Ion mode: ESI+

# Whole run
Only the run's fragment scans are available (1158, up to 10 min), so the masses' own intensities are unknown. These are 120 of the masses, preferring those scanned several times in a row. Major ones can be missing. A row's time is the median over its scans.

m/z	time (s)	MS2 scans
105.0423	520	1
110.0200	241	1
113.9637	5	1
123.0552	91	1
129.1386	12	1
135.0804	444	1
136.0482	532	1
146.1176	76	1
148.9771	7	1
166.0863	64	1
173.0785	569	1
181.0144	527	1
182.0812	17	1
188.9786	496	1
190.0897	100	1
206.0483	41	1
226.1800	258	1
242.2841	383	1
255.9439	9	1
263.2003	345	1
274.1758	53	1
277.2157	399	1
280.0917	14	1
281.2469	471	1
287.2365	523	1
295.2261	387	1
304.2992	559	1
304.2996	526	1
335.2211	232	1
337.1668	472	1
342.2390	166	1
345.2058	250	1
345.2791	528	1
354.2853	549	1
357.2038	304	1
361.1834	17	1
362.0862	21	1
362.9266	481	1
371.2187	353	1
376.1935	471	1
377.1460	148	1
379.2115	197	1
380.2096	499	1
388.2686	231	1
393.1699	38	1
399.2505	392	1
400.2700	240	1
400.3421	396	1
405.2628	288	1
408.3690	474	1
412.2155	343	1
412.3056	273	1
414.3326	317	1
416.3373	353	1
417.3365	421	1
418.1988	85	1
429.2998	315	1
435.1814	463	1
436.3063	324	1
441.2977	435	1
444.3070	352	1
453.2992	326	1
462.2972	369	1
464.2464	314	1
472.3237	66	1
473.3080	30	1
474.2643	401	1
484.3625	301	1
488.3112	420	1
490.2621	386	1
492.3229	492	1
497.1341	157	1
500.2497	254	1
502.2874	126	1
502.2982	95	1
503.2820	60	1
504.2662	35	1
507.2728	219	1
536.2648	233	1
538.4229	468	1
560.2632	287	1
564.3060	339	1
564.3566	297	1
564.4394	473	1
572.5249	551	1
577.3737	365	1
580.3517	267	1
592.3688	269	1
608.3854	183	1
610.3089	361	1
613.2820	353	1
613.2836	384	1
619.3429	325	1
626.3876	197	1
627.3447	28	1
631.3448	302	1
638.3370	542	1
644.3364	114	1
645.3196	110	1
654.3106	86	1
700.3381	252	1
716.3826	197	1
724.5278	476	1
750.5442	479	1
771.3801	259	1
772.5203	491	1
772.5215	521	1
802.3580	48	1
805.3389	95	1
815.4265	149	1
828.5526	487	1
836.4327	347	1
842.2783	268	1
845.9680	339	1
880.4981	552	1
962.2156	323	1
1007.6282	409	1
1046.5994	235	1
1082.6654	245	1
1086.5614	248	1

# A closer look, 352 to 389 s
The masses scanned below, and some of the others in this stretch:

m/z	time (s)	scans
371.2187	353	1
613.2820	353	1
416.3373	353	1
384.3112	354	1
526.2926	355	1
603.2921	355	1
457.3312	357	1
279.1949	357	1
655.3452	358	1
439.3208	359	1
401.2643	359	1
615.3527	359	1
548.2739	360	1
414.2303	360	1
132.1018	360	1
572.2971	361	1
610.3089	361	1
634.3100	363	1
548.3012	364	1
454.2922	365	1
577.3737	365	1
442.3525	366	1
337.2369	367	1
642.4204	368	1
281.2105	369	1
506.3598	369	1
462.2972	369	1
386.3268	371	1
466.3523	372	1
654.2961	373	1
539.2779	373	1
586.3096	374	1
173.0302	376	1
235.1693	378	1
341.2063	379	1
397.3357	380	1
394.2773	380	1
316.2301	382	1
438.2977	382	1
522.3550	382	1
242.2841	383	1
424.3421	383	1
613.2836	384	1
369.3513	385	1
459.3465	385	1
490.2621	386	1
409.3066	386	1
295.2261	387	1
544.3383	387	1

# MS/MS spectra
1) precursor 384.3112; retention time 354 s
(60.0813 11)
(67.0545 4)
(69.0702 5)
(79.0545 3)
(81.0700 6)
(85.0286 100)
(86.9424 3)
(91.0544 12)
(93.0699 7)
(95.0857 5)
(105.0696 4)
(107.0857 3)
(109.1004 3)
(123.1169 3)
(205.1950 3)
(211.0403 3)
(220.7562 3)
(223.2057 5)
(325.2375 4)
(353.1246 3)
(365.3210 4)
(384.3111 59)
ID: CAR 15:1, C22H41NO4, [M+H]+; acylcarnitine by its class-specific fragments.
Fragment ions: m/z 384.3111 precursor | m/z 325.2375 C19H33O4+ (loss of C3H9N) | m/z 223.2057 C15H27O+ | m/z 95.0857 C7H11+ | m/z 93.0699 C7H9+ | m/z 91.0544 C7H7+ | m/z 85.0286 C4H5O2+ | m/z 81.0700 C6H9+ | m/z 69.0702 C5H9+ | m/z 60.0813 C3H10N+

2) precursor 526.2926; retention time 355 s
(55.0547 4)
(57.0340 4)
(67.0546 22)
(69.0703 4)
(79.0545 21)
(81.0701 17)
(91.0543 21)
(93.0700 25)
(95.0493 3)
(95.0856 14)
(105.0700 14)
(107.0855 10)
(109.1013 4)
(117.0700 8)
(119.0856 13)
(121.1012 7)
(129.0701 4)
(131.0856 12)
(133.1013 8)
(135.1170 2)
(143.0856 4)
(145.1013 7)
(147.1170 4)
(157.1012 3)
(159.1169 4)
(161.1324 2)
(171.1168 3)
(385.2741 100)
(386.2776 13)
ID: Fragments are those of a lysophosphatidylethanolamine. Mass fits LPE 22:6, C27H44NO7P, as [M+H]+.
Fragment ions: m/z 385.2741 C25H37O3+ | m/z 159.1169 C12H15+ | m/z 145.1013 C11H13+ | m/z 133.1013 C10H13+ | m/z 131.0856 C10H11+ | m/z 129.0701 C10H9+ | m/z 121.1012 C9H13+ | m/z 119.0856 C9H11+ | m/z 117.0700 C9H9+ | m/z 107.0855 C8H11+ | m/z 105.0700 C8H9+ | m/z 95.0856 C7H11+ | m/z 93.0700 C7H9+ | m/z 91.0543 C7H7+ | m/z 81.0701 C6H9+ | m/z 79.0545 C6H7+ | m/z 67.0546 C5H7+

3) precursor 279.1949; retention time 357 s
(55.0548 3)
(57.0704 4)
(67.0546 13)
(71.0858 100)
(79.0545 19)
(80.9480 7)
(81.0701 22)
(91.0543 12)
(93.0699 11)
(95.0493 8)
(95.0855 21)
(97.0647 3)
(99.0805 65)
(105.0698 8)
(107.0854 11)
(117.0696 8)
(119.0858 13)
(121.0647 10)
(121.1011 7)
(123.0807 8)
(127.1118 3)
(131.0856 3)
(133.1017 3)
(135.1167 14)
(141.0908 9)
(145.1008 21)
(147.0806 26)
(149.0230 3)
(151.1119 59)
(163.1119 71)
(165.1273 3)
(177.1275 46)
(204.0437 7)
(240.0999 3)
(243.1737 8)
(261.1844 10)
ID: Level 3: related to FA 18:3;O, with -CH4 (-16.0313 Da). That gives C17H26O3 ([M+H]+). Treat the relationship as a lead only.
Fragment ions: m/z 261.1844 C17H25O2+ (loss of H2O) | m/z 177.1275 C12H17O+ | m/z 163.1119 C11H15O+ | m/z 151.1119 C10H15O+ | m/z 147.0806 C10H11O+ | m/z 145.1008 C11H13+ | m/z 141.0908 C8H13O2+ | m/z 135.1167 C10H15+ | m/z 133.1017 C10H13+ | m/z 131.0856 C10H11+ | m/z 121.1011 C9H13+ | m/z 121.0647 C8H9O+ | m/z 119.0858 C9H11+ | m/z 117.0696 C9H9+ | m/z 107.0854 C8H11+ | m/z 105.0698 C8H9+ | m/z 99.0805 C6H11O+ | m/z 97.0647 C6H9O+ | m/z 95.0855 C7H11+ | m/z 95.0493 C6H7O+ | m/z 93.0699 C7H9+ | m/z 91.0543 C7H7+ | m/z 81.0701 C6H9+ | m/z 79.0545 C6H7+ | m/z 71.0858 C5H11+ | m/z 67.0546 C5H7+ | m/z 55.0548 C4H7+

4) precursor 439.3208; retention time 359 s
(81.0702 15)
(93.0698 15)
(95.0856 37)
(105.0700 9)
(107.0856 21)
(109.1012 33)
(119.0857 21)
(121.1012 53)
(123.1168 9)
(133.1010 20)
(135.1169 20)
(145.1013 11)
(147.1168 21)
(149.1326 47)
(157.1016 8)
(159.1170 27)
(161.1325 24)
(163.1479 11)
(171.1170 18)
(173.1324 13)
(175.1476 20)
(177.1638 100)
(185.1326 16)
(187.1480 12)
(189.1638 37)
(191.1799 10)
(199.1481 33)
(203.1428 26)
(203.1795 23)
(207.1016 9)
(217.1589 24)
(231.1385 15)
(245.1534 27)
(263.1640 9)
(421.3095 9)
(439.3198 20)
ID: Level 3: related to the [M+H-H2O]+ ion of 3-Hydroxy-11-ursen-28,13-olide, CC1CCC23CCC4(C)C5(C)CCC6C(C)(C)C(O)CCC6(C)C5C=CC4(OC2=O)C3C1C, with +O -CH2 (+1.9793 Da). That gives C29H43O3+. The formula is firmer than the structure.
Fragment ions: m/z 439.3198 precursor | m/z 231.1385 C15H19O2+ | m/z 217.1589 C15H21O+ | m/z 203.1795 C15H23+ | m/z 203.1428 C14H19O+ | m/z 199.1481 C15H19+ | m/z 191.1799 C14H23+ | m/z 189.1638 C14H21+ | m/z 187.1480 C14H19+ | m/z 185.1326 C14H17+ | m/z 177.1638 C13H21+ | m/z 175.1476 C13H19+ | m/z 173.1324 C13H17+ | m/z 171.1170 C13H15+ | m/z 163.1479 C12H19+ | m/z 161.1325 C12H17+ | m/z 159.1170 C12H15+ | m/z 157.1016 C12H13+ | m/z 149.1326 C11H17+ | m/z 147.1168 C11H15+ | m/z 145.1013 C11H13+ | m/z 135.1169 C10H15+ | m/z 133.1010 C10H13+ | m/z 123.1168 C9H15+ | m/z 121.1012 C9H13+ | m/z 119.0857 C9H11+ | m/z 109.1012 C8H13+ | m/z 107.0856 C8H11+ | m/z 105.0700 C8H9+ | m/z 95.0856 C7H11+ | m/z 93.0698 C7H9+ | m/z 81.0702 C6H9+

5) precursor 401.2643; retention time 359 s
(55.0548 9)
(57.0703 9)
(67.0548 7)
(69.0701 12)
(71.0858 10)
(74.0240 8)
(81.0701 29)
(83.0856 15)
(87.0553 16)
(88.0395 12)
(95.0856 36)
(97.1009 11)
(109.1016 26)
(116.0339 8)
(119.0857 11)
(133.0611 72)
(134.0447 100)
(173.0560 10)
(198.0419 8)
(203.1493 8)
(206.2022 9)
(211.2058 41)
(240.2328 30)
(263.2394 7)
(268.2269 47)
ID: Likely formula C20H36N2O6 ([M+H]+, ion C20H37N2O6+). Likely class: Carboxylic acids and derivatives.
Fragment ions: m/z 268.2269 C16H30NO2+ | m/z 240.2328 C15H30NO+ | m/z 211.2058 C14H27O+ | m/z 173.0560 C6H9N2O4+ | m/z 134.0447 C4H8NO4+ | m/z 133.0611 C4H9N2O3+ | m/z 119.0857 C9H11+ | m/z 116.0339 C4H6NO3+ | m/z 109.1016 C8H13+ | m/z 97.1009 C7H13+ | m/z 95.0856 C7H11+ | m/z 88.0395 C3H6NO2+ | m/z 87.0553 C3H7N2O+ | m/z 83.0856 C6H11+ | m/z 81.0701 C6H9+ | m/z 74.0240 C2H4NO2+ | m/z 71.0858 C5H11+ | m/z 69.0701 C5H9+ | m/z 67.0548 C5H7+ | m/z 57.0703 C4H9+ | m/z 55.0548 C4H7+
Ranked candidates for C20H36N2O6 [M+H]+: CCCCCCCCCCCCCC(=O)NCC(=O)NC(CC(=O)O)C(=O)O (in silico): 0.14 | CCCCCCCCCCCCCC(=O)NC(CC(=O)O)C(=O)NCC(=O)O (in silico): 0.04 | something else: 0.82

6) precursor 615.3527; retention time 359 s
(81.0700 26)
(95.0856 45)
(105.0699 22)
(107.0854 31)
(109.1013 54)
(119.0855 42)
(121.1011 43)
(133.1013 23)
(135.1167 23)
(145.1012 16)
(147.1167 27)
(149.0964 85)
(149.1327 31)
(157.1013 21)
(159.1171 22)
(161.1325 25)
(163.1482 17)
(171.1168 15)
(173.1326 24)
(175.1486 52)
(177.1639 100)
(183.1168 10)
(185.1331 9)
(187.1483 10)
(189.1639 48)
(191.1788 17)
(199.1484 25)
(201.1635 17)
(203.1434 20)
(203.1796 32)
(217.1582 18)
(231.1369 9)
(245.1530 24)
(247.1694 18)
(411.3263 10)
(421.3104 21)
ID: Best ion formula, uncertain: C35H51O9+.
Fragment ions: m/z 421.3104 C29H41O2+ | m/z 411.3263 C28H43O2+ | m/z 247.1694 C16H23O2+ | m/z 245.1530 C16H21O2+ | m/z 217.1582 C15H21O+ | m/z 203.1796 C15H23+ | m/z 203.1434 C14H19O+ | m/z 201.1635 C15H21+ | m/z 199.1484 C15H19+ | m/z 191.1788 C14H23+ | m/z 189.1639 C14H21+ | m/z 187.1483 C14H19+ | m/z 185.1331 C14H17+ | m/z 183.1168 C14H15+ | m/z 177.1639 C13H21+ | m/z 175.1486 C13H19+ | m/z 173.1326 C13H17+ | m/z 171.1168 C13H15+ | m/z 163.1482 C12H19+ | m/z 161.1325 C12H17+ | m/z 159.1171 C12H15+ | m/z 157.1013 C12H13+ | m/z 149.1327 C11H17+ | m/z 149.0964 C10H13O+ | m/z 147.1167 C11H15+ | m/z 145.1012 C11H13+ | m/z 135.1167 C10H15+ | m/z 133.1013 C10H13+ | m/z 121.1011 C9H13+ | m/z 119.0855 C9H11+ | m/z 109.1013 C8H13+ | m/z 107.0854 C8H11+ | m/z 105.0699 C8H9+ | m/z 95.0856 C7H11+ | m/z 81.0700 C6H9+

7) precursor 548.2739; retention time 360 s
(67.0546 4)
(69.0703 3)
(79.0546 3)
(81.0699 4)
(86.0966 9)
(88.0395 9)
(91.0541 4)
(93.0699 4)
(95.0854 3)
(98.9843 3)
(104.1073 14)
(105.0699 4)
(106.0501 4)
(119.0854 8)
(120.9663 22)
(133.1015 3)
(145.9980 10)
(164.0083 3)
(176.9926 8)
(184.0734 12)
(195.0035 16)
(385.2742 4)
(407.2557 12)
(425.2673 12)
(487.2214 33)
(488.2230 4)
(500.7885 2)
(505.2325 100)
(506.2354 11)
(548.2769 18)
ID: Appears at about the same time as scan 2, and together they fit one molecule, C27H44NO7P, as [M+H]+ there and [M+Na]+ here. So this ion is probably C27H44NNaO7P+.
Fragment ions: m/z 548.2769 precursor | m/z 505.2325 C25H39NaO7P+ (loss of C2H5N) | m/z 487.2214 C25H37NaO6P+ (loss of C2H7NO) | m/z 407.2557 C25H36NaO3+ | m/z 195.0035 C3H9NaO6P+ | m/z 176.9926 C3H7NaO5P+ | m/z 145.9980 C2H6NNaO3P+ | m/z 119.0854 C9H11+ | m/z 105.0699 C8H9+ | m/z 104.1073 C5H14NO+ | m/z 93.0699 C7H9+ | m/z 91.0541 C7H7+ | m/z 88.0395 C3H6NO2+ | m/z 86.0966 C5H12N+ | m/z 81.0699 C6H9+ | m/z 67.0546 C5H7+

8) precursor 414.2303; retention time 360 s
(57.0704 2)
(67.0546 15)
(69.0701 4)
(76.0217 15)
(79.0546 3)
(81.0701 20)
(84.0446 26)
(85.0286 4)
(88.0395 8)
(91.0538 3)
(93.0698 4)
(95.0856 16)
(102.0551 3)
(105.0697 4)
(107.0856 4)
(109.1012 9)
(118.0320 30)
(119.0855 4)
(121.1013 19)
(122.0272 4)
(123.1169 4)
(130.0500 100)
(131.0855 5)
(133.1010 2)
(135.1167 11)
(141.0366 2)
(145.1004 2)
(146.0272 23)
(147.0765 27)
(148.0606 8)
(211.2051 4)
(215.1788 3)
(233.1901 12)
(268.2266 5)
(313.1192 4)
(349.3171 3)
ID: Best ion formula, uncertain: C21H36NO5S+. Likely class: Carboxylic acids and derivatives.
Fragment ions: m/z 268.2266 C16H30NO2+ | m/z 233.1901 C16H25O+ | m/z 211.2051 C14H27O+ | m/z 148.0606 C5H10NO4+ | m/z 146.0272 C5H8NO2S+ | m/z 135.1167 C10H15+ | m/z 131.0855 C10H11+ | m/z 130.0500 C5H8NO3+ | m/z 121.1013 C9H13+ | m/z 118.0320 C4H8NOS+ | m/z 109.1012 C8H13+ | m/z 95.0856 C7H11+ | m/z 88.0395 C3H6NO2+ | m/z 84.0446 C4H6NO+ | m/z 81.0701 C6H9+ | m/z 76.0217 C2H6NS+ | m/z 67.0546 C5H7+

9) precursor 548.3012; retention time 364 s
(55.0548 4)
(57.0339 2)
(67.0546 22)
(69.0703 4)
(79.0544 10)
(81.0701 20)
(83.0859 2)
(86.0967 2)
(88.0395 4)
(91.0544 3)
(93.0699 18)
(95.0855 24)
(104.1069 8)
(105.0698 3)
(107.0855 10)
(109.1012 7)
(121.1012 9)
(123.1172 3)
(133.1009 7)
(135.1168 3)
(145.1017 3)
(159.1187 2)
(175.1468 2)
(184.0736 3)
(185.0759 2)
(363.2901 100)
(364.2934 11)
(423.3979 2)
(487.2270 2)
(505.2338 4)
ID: Composition C26H47NO9P+; not identified further. Likely class: Glycerophospholipids.
Fragment ions: m/z 363.2901 C23H39O3+ | m/z 133.1009 C10H13+ | m/z 121.1012 C9H13+ | m/z 109.1012 C8H13+ | m/z 107.0855 C8H11+ | m/z 104.1069 C5H14NO+ | m/z 95.0855 C7H11+ | m/z 93.0699 C7H9+ | m/z 81.0701 C6H9+ | m/z 79.0544 C6H7+ | m/z 67.0546 C5H7+ | m/z 55.0548 C4H7+

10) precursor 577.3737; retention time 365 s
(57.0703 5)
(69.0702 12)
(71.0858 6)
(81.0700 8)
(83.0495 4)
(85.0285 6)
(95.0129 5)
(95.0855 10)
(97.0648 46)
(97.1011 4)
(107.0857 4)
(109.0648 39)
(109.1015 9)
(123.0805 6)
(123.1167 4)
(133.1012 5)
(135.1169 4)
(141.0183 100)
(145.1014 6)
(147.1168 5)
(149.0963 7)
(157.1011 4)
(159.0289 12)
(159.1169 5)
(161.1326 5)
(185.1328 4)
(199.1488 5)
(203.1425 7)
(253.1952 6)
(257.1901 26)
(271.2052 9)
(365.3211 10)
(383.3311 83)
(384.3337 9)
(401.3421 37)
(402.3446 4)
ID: Likely formula C33H52O8 ([M+H]+, ion C33H53O8+). Likely class: Steroids and steroid derivatives.
Fragment ions: m/z 401.3421 C27H45O2+ | m/z 383.3311 C27H43O+ | m/z 365.3211 C27H41+ | m/z 271.2052 C19H27O+ | m/z 257.1901 C18H25O+ | m/z 253.1952 C19H25+ | m/z 203.1425 C14H19O+ | m/z 199.1488 C15H19+ | m/z 185.1328 C14H17+ | m/z 161.1326 C12H17+ | m/z 159.1169 C12H15+ | m/z 159.0289 C6H7O5+ | m/z 157.1011 C12H13+ | m/z 149.0963 C10H13O+ | m/z 147.1168 C11H15+ | m/z 145.1014 C11H13+ | m/z 141.0183 C6H5O4+ | m/z 135.1169 C10H15+ | m/z 133.1012 C10H13+ | m/z 123.1167 C9H15+ | m/z 123.0805 C8H11O+ | m/z 109.1015 C8H13+ | m/z 109.0648 C7H9O+ | m/z 107.0857 C8H11+ | m/z 97.0648 C6H9O+ | m/z 95.0855 C7H11+ | m/z 95.0129 C5H3O2+ | m/z 85.0285 C4H5O2+ | m/z 81.0700 C6H9+ | m/z 71.0858 C5H11+ | m/z 69.0702 C5H9+ | m/z 57.0703 C4H9+

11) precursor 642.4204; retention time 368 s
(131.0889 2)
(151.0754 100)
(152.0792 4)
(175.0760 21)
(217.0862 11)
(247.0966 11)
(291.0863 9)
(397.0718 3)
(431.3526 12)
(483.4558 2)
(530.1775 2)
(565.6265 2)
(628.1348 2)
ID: Likely formula C34H56O10 ([M+NH4]+, ion C34H60NO10+). Likely class: Prenol lipids.
Fragment ions: m/z 431.3526 C28H47O3+ | m/z 291.0863 C15H15O6+ | m/z 247.0966 C14H15O4+ | m/z 217.0862 C13H13O3+ | m/z 175.0760 C11H11O2+ | m/z 151.0754 C9H11O2+

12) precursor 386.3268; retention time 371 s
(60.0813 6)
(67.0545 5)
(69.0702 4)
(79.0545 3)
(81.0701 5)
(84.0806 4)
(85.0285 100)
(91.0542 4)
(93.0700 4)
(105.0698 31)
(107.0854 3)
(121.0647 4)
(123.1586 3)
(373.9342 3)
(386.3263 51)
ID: Composition C22H44NO4+; not identified further. Likely class: Fatty Acyls.
Fragment ions: m/z 386.3263 precursor | m/z 105.0698 C8H9+ | m/z 91.0542 C7H7+ | m/z 85.0285 C4H5O2+ | m/z 81.0701 C6H9+ | m/z 67.0545 C5H7+ | m/z 60.0813 C3H10N+

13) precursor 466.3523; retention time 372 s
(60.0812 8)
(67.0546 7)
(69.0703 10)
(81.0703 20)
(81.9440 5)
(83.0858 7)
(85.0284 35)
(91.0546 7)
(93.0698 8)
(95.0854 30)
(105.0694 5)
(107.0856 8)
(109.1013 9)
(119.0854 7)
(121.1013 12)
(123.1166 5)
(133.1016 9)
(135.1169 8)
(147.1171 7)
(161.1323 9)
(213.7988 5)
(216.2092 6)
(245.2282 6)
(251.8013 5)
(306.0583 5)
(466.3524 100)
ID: Fragments are those of a acylcarnitine. Mass fits CAR 20:3;O, C27H47NO5, as [M+H]+.
Fragment ions: m/z 466.3524 precursor | m/z 161.1323 C12H17+ | m/z 147.1171 C11H15+ | m/z 135.1169 C10H15+ | m/z 133.1016 C10H13+ | m/z 123.1166 C9H15+ | m/z 121.1013 C9H13+ | m/z 119.0854 C9H11+ | m/z 109.1013 C8H13+ | m/z 107.0856 C8H11+ | m/z 105.0694 C8H9+ | m/z 95.0854 C7H11+ | m/z 93.0698 C7H9+ | m/z 91.0546 C7H7+ | m/z 85.0284 C4H5O2+ | m/z 83.0858 C6H11+ | m/z 81.0703 C6H9+ | m/z 69.0703 C5H9+ | m/z 67.0546 C5H7+ | m/z 60.0812 C3H10N+

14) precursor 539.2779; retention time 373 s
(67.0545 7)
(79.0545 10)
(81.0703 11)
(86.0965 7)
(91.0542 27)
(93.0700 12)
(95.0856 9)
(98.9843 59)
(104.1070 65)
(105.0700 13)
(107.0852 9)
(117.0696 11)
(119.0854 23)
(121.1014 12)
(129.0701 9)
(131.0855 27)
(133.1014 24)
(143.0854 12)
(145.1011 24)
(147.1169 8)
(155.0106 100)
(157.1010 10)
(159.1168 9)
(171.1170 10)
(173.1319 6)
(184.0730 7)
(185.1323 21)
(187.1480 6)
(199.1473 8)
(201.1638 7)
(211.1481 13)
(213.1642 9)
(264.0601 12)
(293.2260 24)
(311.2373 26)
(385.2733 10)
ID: Fragments with one fitting formula: 173.1319 C13H17+, 171.1170 C13H15+, 159.1168 C12H15+, 157.1010 C12H13+, 147.1169 C11H15+, 145.1011 C11H13+, 143.0854 C11H11+, 133.1014 C10H13+, 131.0855 C10H11+, 129.0701 C10H9+, 121.1014 C9H13+, 119.0854 C9H11+, 117.0696 C9H9+, 107.0852 C8H11+, 105.0700 C8H9+, 104.1070 C5H14NO+, 95.0856 C7H11+, 93.0700 C7H9+, 91.0542 C7H7+, 86.0965 C5H12N+, 81.0703 C6H9+, 79.0545 C6H7+, 67.0545 C5H7+. Often a marker: 104.1070 (choline), 91.0542 (benzyl or tropylium); isomers are possible.

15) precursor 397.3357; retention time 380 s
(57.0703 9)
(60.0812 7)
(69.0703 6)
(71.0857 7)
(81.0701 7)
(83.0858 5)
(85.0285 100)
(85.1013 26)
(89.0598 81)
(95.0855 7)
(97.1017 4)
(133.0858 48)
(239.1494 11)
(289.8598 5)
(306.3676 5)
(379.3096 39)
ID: Best ion formula, uncertain: C20H46NO6+. The selected precursor is its M+1 isotope peak.

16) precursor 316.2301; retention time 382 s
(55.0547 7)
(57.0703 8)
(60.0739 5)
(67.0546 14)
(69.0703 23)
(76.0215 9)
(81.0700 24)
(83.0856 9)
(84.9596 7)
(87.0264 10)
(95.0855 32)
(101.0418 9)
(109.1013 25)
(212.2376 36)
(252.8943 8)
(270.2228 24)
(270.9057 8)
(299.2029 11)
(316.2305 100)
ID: Likely formula C17H33NO2S ([M+H]+, ion C17H34NO2S+). Likely class: Carboxylic acids and derivatives.
Fragment ions: m/z 316.2305 precursor | m/z 299.2029 C17H31O2S+ (loss of NH3) | m/z 212.2376 C14H30N+ | m/z 109.1013 C8H13+ | m/z 101.0418 C5H9S+ | m/z 95.0855 C7H11+ | m/z 87.0264 C4H7S+ | m/z 83.0856 C6H11+ | m/z 81.0700 C6H9+ | m/z 76.0215 C2H6NS+ | m/z 69.0703 C5H9+ | m/z 67.0546 C5H7+ | m/z 57.0703 C4H9+ | m/z 55.0547 C4H7+
Ranked candidates for C17H33NO2S [M+H]+: 2-tridecyl-1,3-thiazolidine-4-carboxylic acid, CCCCCCCCCCCCCC1NC(C(=O)O)CS1: 0.42 | something else: 0.58

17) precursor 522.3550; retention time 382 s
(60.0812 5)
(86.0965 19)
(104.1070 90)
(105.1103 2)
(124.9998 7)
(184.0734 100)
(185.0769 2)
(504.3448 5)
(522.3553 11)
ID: lysophosphatidylcholine; LPC 18:1; C26H52NO7P; [M+H]+.
Fragment ions: m/z 522.3553 precursor | m/z 504.3448 C26H51NO6P+ (loss of H2O) | m/z 184.0734 C5H15NO4P+ | m/z 124.9998 C2H6O4P+ | m/z 104.1070 C5H14NO+ | m/z 86.0965 C5H12N+ | m/z 60.0812 C3H10N+

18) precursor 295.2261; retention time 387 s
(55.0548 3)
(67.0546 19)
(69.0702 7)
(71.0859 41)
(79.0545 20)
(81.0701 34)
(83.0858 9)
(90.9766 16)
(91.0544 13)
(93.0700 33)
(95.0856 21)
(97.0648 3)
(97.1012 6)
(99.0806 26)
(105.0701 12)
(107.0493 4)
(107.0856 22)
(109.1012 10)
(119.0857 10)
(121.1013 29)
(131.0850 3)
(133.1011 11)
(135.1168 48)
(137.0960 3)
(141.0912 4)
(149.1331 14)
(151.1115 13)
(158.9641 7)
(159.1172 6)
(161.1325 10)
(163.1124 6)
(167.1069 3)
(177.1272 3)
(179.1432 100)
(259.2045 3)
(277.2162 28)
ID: Lipid FA 18:3;O (C18H30O3, [M+H]+), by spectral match. (fatty acid).
Fragment ions: m/z 277.2162 C18H29O2+ (loss of H2O) | m/z 179.1432 C12H19O+ | m/z 177.1272 C12H17O+ | m/z 163.1124 C11H15O+ | m/z 161.1325 C12H17+ | m/z 159.1172 C12H15+ | m/z 151.1115 C10H15O+ | m/z 149.1331 C11H17+ | m/z 141.0912 C8H13O2+ | m/z 137.0960 C9H13O+ | m/z 135.1168 C10H15+ | m/z 133.1011 C10H13+ | m/z 131.0850 C10H11+ | m/z 121.1013 C9H13+ | m/z 119.0857 C9H11+ | m/z 109.1012 C8H13+ | m/z 107.0856 C8H11+ | m/z 107.0493 C7H7O+ | m/z 105.0701 C8H9+ | m/z 99.0806 C6H11O+ | m/z 97.1012 C7H13+ | m/z 97.0648 C6H9O+ | m/z 95.0856 C7H11+ | m/z 93.0700 C7H9+ | m/z 91.0544 C7H7+ | m/z 83.0858 C6H11+ | m/z 81.0701 C6H9+ | m/z 79.0545 C6H7+ | m/z 71.0859 C5H11+ | m/z 69.0702 C5H9+ | m/z 67.0546 C5H7+ | m/z 55.0548 C4H7+

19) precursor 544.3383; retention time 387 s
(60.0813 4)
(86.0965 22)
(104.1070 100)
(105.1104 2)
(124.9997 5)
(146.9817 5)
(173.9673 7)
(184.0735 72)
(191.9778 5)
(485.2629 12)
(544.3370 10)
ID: Elutes with scan 17, and the two masses fit one molecule, C26H52NO7P, as [M+H]+ there and [M+Na]+ here. [M+Na]+ of LPC 18:1, C26H52NO7P. This ion alone may not settle the call.
Fragment ions: m/z 544.3370 precursor | m/z 485.2629 C23H43NaO7P+ (loss of C3H9N) | m/z 146.9817 C2H5NaO4P+ | m/z 104.1070 C5H14NO+ | m/z 86.0965 C5H12N+

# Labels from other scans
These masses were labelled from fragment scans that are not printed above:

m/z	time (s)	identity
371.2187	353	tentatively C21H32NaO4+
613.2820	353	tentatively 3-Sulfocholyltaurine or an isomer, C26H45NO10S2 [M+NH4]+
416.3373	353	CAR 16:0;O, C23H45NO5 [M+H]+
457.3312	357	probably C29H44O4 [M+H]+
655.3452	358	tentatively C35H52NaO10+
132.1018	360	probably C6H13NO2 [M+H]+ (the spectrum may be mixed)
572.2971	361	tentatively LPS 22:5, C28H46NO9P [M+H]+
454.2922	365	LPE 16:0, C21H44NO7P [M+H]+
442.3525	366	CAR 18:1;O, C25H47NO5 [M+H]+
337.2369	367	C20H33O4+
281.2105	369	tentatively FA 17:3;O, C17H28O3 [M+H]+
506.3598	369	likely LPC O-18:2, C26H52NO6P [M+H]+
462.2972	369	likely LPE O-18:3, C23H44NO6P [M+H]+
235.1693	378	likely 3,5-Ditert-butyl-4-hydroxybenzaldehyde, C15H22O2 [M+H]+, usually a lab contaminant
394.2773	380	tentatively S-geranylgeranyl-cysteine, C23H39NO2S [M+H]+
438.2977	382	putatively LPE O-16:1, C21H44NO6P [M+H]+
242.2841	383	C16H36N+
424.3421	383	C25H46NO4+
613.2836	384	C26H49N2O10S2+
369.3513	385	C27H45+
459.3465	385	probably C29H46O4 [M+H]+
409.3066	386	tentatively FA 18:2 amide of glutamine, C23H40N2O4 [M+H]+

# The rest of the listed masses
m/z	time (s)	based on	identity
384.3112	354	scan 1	CAR 15:1, C22H41NO4 [M+H]+
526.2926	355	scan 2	LPE 22:6, C27H44NO7P [M+H]+
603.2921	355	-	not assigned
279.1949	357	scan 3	probably C17H26O3 [M+H]+
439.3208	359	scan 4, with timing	probably [M+H-H2O]+ of the molecule that gives 457.3312 (C29H44O4)
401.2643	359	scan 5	probably C20H36N2O6 [M+H]+
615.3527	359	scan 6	tentatively C35H51O9+
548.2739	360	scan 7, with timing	probably [M+Na]+ of the molecule that gives 526.2926 (LPE 22:6)
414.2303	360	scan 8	tentatively C21H36NO5S+
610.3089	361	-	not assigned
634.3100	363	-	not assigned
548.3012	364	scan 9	C26H47NO9P+
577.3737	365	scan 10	probably C33H52O8 [M+H]+
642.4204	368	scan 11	probably C34H56O10 [M+NH4]+
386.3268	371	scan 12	C22H44NO4+
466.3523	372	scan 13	CAR 20:3;O, C27H47NO5 [M+H]+
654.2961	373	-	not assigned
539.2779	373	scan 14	not assigned
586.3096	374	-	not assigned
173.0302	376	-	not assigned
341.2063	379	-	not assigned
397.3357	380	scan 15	perhaps an isotope peak of C20H46NO6+
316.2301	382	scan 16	probably C17H33NO2S [M+H]+
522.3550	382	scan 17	LPC 18:1, C26H52NO7P [M+H]+
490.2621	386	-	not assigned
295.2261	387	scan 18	putatively FA 18:3;O, C18H30O3 [M+H]+
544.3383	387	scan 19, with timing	probably [M+Na]+ of the molecule that gives 522.3550 (LPC 18:1)

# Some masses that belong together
- At 355 s, 2 masses probably come from one molecule, LPE 22:6 (C27H44NO7P): 526.2926 [M+H]+ and 548.2739 [M+Na]+.
- At 357 s, 2 masses probably come from one molecule, C29H44O4: 457.3312 [M+H]+ and 439.3208 [M+H-H2O]+.
- At 382 s, 2 masses probably come from one molecule, LPC 18:1 (C26H52NO7P): 522.3550 [M+H]+ and 544.3383 [M+Na]+.